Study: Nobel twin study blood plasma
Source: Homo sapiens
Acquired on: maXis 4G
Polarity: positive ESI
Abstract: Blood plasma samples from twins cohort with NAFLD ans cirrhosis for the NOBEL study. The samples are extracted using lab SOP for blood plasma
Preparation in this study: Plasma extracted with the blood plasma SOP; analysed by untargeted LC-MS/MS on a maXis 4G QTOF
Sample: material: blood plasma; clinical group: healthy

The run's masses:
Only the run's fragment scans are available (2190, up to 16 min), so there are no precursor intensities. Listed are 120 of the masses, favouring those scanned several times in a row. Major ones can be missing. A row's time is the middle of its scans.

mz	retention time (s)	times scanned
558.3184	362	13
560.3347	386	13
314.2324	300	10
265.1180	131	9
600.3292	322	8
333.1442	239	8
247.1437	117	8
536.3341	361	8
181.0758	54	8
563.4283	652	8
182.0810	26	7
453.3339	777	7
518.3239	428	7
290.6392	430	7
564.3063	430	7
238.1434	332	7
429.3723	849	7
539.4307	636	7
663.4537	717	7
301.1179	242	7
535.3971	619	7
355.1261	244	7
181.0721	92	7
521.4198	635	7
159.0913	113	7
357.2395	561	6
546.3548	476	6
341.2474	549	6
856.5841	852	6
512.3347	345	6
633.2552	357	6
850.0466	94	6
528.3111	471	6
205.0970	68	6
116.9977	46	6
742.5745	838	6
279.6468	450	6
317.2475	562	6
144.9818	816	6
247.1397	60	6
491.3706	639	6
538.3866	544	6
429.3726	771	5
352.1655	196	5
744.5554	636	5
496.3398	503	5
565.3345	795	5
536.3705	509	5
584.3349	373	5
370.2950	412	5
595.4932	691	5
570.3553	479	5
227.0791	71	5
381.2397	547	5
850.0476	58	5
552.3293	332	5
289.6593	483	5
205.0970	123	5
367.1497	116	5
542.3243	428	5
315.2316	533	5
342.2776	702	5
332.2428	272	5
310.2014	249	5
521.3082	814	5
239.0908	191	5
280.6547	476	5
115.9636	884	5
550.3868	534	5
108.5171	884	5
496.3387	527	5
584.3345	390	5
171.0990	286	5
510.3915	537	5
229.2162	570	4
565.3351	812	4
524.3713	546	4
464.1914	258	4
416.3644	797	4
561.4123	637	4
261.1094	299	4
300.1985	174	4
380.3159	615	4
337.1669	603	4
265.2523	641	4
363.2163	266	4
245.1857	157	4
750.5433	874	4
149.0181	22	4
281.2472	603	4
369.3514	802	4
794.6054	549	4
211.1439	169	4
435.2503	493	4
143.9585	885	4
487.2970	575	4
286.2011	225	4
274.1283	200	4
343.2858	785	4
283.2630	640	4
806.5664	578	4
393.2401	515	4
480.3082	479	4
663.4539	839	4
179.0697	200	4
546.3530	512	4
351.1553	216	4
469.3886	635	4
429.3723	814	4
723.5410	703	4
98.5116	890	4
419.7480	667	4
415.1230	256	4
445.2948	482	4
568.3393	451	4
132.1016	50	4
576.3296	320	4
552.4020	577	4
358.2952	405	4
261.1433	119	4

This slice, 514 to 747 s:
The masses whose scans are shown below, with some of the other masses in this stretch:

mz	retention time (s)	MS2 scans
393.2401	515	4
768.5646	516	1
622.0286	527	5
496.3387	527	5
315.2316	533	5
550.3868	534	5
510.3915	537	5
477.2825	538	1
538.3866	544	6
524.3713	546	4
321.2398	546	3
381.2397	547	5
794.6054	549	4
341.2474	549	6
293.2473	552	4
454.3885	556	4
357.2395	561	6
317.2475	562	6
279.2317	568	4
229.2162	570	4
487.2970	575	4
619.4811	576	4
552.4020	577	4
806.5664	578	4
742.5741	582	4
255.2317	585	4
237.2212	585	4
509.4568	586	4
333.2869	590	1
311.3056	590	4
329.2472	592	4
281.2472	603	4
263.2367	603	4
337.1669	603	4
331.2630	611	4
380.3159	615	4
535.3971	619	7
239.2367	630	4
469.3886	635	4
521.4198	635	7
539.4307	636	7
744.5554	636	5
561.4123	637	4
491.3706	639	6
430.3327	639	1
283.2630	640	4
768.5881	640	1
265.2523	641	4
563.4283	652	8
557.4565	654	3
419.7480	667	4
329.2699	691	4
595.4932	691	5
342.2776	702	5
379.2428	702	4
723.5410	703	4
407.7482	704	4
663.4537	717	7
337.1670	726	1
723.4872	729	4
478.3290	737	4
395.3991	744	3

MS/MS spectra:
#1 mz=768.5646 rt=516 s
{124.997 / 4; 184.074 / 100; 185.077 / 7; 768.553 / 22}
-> Best ion formula, uncertain: C42H79N3O7P+.

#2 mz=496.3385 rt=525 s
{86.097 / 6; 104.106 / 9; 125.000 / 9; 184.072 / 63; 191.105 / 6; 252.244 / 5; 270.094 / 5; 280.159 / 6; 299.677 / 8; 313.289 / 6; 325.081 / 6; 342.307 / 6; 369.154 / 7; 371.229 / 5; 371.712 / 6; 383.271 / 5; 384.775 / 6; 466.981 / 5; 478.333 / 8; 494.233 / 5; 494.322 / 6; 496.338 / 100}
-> Fragments are those of a lysophosphatidylcholine. Mass fits LPC 16:0, C24H50NO7P, as [M+H]+.
Fragment ions: m/z 496.338 C24H51NO7P+ precursor; m/z 383.271 C22H40O3P+; m/z 191.105 C12H15O2+; m/z 125.000 C2H6O4P+; m/z 104.106 C5H14NO+

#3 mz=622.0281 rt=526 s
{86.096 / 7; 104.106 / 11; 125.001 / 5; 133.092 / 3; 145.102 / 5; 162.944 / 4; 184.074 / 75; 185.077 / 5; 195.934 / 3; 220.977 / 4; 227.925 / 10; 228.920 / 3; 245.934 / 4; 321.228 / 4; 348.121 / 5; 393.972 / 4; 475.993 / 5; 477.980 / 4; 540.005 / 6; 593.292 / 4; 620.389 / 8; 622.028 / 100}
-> C18H17FN7O13S2+ fits the precursor's mass; [M+H]+ of C18H16FN7O13S2. Structure not assigned.
Fragment ions: m/z 622.028 C18H17FN7O13S2+ precursor; m/z 348.121 C14H15FN7O3+; m/z 228.920 C2HN2O7S2+; m/z 227.925 C3H2NO7S2+

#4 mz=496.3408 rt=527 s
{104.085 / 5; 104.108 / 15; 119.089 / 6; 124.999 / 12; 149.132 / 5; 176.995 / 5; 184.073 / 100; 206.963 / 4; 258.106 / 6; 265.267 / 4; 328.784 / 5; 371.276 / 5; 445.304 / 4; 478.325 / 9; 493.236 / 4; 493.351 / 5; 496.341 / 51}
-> LPC 16:0, C24H50NO7P, [M+H]+; lysophosphatidylcholine by its class-specific fragments. Branching and the place of the chain on the backbone are not determined.
Fragment ions: m/z 496.341 C24H51NO7P+ precursor; m/z 176.995 C5H6O5P+; m/z 149.132 C11H17+; m/z 124.999 C2H6O4P+

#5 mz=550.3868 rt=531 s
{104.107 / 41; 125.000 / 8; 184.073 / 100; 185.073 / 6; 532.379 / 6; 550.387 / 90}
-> Fragments are those of a lysophosphatidylcholine. Mass fits LPC 20:1, C28H56NO7P, as [M+H]+.
Fragment ions: m/z 550.387 C28H57NO7P+ precursor; m/z 125.000 C2H6O4P+; m/z 104.107 C5H14NO+

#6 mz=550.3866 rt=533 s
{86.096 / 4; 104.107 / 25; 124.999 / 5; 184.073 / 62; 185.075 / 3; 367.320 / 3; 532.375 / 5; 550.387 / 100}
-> lysophosphatidylcholine; LPC 20:1; C28H56NO7P; [M+H]+.
Fragment ions: m/z 550.387 C28H57NO7P+ precursor; m/z 532.375 C28H55NO6P+ (H2O lost); m/z 367.320 C23H43O3+ (C5H14NO4P lost); m/z 124.999 C2H6O4P+; m/z 104.107 C5H14NO+; m/z 86.096 C5H12N+

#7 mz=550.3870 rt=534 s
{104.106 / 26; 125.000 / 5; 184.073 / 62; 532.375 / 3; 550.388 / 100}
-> Fragments are those of a lysophosphatidylcholine. Mass fits LPC 20:1, C28H56NO7P, as [M+H]+. The chain is known only by its carbons and double bonds.
Fragment ions: m/z 550.388 C28H57NO7P+ precursor; m/z 532.375 C28H55NO6P+ (H2O lost); m/z 125.000 C2H6O4P+; m/z 104.106 C5H14NO+

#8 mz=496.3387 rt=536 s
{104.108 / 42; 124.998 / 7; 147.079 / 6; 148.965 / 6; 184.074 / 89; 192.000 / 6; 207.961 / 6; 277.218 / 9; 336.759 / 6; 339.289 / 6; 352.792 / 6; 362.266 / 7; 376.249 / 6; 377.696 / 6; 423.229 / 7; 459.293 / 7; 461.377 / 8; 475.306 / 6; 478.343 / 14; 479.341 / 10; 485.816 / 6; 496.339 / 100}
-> [M+H]+ of LPC 16:0, C24H50NO7P (rule-based lipid annotation).
Fragment ions: m/z 496.339 C24H51NO7P+ precursor; m/z 339.289 C21H39O3+

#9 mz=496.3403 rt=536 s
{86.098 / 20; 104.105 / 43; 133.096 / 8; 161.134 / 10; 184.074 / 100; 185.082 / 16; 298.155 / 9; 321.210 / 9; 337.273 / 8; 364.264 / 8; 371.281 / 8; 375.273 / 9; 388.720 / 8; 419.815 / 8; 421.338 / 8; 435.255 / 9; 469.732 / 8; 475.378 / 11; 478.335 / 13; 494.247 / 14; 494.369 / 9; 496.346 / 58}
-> lysophosphatidylcholine; LPC 16:0; C24H50NO7P; [M+H]+.
Fragment ions: m/z 337.273 C21H37O3+; m/z 185.082 C12H11NO+•

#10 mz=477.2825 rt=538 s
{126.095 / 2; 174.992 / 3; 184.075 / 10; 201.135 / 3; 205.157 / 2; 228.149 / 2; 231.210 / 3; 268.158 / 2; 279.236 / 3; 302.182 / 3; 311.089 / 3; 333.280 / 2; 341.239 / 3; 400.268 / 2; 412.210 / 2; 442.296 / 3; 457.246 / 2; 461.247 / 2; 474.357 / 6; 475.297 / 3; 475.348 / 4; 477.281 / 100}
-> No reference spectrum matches. No confident formula.

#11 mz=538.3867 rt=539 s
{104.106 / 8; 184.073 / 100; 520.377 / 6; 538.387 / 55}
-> LPC 19:0, C27H56NO7P, [M+H]+; lysophosphatidylcholine by its class-specific fragments.
Fragment ions: m/z 538.387 C27H57NO7P+ precursor; m/z 104.106 C5H14NO+

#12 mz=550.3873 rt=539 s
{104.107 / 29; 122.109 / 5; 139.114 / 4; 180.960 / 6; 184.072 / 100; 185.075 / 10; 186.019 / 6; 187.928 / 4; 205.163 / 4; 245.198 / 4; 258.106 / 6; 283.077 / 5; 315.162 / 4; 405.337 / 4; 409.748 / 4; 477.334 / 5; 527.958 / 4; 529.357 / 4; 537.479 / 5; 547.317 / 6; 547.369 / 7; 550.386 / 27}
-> Fragments are those of a lysophosphatidylcholine. Mass fits LPC 20:1, C28H56NO7P, as [M+H]+.
Fragment ions: m/z 550.386 C28H57NO7P+ precursor; m/z 477.334 C25H50O6P+ (C3H7NO lost); m/z 104.107 C5H14NO+

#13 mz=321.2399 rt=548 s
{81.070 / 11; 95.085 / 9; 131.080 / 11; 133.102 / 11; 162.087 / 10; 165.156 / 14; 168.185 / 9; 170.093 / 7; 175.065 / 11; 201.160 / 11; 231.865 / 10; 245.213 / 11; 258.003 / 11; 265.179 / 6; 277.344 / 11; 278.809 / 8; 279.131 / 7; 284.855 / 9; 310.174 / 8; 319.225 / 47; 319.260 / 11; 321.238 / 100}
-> The ion is C18H34NaO3+. This ion alone may not settle the call.

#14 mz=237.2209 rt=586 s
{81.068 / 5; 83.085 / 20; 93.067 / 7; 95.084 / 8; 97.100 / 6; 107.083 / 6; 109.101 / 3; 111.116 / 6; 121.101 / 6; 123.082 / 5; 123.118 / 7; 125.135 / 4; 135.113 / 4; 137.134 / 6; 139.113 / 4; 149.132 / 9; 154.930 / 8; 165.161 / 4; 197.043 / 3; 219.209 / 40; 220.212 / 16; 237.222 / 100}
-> The ion is C16H29O+. Estimated probability 1.00.
Fragment ions: m/z 237.222 C16H29O+ precursor; m/z 219.209 C16H27+ (H2O lost); m/z 149.132 C11H17+ (C5H12O lost); m/z 121.101 C9H13+ (C7H16O lost); m/z 111.116 C8H15+ (C8H14O lost); m/z 109.101 C8H13+ (C8H16O lost); m/z 97.100 C7H13+ (C9H16O lost); m/z 83.085 C6H11+ (C10H18O lost)

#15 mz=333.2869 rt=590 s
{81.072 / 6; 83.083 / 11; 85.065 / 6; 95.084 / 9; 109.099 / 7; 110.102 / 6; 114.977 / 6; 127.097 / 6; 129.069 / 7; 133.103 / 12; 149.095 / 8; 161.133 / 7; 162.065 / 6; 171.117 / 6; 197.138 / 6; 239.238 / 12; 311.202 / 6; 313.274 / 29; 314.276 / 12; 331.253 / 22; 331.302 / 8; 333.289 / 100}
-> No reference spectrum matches. No confident formula. By mass alone: 129.069 C10H9+, 127.097 C5H11N4+, 85.065 C5H9O+.

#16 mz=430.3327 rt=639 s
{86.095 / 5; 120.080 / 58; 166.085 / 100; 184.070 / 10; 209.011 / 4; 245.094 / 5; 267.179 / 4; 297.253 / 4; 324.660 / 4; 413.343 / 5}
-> Best ion formula, uncertain: C27H44NO3+. A better scan would help confirm this. Estimated probability 0.78.
Fragment ions: m/z 166.085 C9H12NO2+; m/z 120.080 C8H10N+; m/z 86.095 C5H12N+

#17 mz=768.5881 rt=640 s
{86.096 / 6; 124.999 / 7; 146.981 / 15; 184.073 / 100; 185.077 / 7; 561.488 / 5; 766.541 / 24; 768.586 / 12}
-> Likely the lipid PC O-36:4 (C44H82NO7P, [M+H]+). Estimated probability 0.89.
Fragment ions: m/z 768.586 C44H83NO7P+ precursor; m/z 124.999 C2H6O4P+; m/z 86.096 C5H12N+

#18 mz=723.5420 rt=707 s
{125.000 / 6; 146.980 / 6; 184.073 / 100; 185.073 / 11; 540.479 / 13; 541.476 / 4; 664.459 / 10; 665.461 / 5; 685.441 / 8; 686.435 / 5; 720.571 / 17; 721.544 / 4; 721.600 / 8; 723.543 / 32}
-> Best ion formula, uncertain: C39H77N2NaO6P+. Estimated probability 0.75.

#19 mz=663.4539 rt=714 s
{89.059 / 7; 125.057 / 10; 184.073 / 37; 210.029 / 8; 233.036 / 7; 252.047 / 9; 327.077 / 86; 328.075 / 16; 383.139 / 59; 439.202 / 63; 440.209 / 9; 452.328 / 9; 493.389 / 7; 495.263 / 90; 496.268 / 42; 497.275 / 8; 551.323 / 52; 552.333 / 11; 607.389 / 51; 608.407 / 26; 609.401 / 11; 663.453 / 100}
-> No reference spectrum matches. No confident formula. Mass differences fit C4H8 to 607.389. By mass alone: 89.059 C4H9O2+.

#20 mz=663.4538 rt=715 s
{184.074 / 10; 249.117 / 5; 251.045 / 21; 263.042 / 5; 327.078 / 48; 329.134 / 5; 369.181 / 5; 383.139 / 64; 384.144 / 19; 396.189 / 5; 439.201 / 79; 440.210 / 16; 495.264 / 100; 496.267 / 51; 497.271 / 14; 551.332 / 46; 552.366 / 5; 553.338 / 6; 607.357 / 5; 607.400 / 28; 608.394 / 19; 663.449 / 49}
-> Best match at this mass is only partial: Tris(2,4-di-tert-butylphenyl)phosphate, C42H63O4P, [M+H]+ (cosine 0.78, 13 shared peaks). No confident formula.

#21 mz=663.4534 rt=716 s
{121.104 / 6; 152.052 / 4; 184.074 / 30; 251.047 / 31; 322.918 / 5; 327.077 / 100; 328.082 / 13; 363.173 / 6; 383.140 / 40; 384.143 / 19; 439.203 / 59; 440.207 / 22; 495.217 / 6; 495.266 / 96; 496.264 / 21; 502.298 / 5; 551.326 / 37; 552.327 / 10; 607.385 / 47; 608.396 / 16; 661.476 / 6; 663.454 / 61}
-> Tentatively Tris(2,4-di-tert-butylphenyl)phosphate, CC(C)(C)c1ccc(OP(=O)(Oc2ccc(C(C)(C)C)cc2C(C)(C)C)Oc2ccc(C(C)(C)C)cc2C(C)(C)C)c(C(C)(C)C)c1 (C42H63O4P, [M+H]+).

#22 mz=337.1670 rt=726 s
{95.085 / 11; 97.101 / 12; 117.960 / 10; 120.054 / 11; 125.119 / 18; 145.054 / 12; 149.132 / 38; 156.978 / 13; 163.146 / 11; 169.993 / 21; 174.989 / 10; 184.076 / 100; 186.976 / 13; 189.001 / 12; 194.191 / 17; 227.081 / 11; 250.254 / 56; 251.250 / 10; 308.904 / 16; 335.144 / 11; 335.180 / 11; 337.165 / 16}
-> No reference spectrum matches. No confident formula. By mass alone: 149.132 C11H17+, 97.101 C7H13+, 95.085 C7H11+.

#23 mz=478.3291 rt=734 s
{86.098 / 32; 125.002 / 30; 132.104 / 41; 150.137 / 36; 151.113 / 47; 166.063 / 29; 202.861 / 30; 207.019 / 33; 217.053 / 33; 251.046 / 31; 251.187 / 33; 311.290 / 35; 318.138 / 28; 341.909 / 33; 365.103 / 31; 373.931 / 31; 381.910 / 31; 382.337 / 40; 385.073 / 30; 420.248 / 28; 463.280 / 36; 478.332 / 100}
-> Best ion formula, uncertain: C24H49NO6P+. A better scan would help confirm this.

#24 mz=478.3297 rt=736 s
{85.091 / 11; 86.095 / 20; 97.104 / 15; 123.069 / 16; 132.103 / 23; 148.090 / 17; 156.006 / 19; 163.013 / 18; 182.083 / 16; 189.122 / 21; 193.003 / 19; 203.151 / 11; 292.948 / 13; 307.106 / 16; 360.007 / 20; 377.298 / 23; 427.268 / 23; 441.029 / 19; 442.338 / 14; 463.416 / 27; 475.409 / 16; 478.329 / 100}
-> Best ion formula, uncertain: C24H49NO6P+. A better scan would help confirm this.

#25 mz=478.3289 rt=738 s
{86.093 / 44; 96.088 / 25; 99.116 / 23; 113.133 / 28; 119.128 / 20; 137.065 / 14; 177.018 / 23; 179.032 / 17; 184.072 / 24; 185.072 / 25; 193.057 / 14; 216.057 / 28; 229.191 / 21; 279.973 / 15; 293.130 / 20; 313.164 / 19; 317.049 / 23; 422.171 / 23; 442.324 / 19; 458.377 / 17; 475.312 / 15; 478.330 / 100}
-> Best ion formula, uncertain: C24H49NO6P+.

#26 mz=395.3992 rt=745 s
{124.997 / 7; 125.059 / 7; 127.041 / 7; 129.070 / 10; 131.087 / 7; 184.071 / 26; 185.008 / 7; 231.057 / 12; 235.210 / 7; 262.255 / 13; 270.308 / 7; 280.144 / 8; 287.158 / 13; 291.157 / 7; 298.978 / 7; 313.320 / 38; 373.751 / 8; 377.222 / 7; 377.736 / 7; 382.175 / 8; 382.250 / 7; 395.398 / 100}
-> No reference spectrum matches. No confident formula. By mass alone: 125.059 C7H9O2+.

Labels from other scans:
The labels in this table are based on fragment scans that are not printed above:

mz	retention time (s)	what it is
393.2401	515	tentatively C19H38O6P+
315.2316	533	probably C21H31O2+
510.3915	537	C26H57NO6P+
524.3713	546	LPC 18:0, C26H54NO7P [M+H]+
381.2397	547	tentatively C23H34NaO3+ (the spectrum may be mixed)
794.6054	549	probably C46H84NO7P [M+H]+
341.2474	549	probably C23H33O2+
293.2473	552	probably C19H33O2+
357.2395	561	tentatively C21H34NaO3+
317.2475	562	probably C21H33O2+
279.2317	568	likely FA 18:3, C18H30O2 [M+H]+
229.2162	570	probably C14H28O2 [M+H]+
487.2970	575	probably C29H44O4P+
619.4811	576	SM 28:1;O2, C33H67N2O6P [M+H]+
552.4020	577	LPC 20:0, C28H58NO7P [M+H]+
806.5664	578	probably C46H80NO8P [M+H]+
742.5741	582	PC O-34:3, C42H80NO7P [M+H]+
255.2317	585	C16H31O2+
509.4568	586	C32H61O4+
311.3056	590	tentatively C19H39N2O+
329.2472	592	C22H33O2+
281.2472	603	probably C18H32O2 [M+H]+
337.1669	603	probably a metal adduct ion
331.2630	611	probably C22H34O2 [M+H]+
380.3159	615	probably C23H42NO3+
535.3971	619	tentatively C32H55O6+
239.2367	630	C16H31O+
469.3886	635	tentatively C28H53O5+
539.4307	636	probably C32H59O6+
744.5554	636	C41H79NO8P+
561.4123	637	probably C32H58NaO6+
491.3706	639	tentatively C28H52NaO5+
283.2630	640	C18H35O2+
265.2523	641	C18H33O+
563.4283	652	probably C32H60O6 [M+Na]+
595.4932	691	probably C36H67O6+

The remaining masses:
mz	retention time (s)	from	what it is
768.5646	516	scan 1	tentatively C42H79N3O7P+
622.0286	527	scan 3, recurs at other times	probably C18H16FN7O13S2 [M+H]+ (perhaps background, or a peak's tail)
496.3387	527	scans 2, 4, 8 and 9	LPC 16:0, C24H50NO7P [M+H]+
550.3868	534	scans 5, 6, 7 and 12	LPC 20:1, C28H56NO7P [M+H]+
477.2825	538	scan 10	not assigned
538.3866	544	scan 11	LPC 19:0, C27H56NO7P [M+H]+
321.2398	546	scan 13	probably C18H34NaO3+
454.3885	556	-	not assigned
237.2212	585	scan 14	C16H29O+
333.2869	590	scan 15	not assigned
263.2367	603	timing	probably [M+H-H2O]+ of the molecule that gives 281.2472 (C18H32O2)
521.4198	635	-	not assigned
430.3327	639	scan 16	tentatively C27H44NO3+
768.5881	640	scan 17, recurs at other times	likely PC O-36:4, C44H82NO7P [M+H]+ (perhaps background, or a peak's tail)
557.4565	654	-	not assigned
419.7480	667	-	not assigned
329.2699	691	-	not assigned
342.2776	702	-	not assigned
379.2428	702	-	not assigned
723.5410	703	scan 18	tentatively C39H77N2NaO6P+
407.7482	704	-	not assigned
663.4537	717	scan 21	tentatively Tris(2,4-di-tert-butylphenyl)phosphate, C42H63O4P [M+H]+, usually a lab contaminant
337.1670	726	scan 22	not assigned
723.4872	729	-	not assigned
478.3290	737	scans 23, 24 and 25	tentatively C24H49NO6P+
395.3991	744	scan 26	not assigned

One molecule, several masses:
- At 603 s, 2 masses probably come from one molecule, C18H32O2: 281.2472 [M+H]+ and 263.2367 [M+H-H2O]+.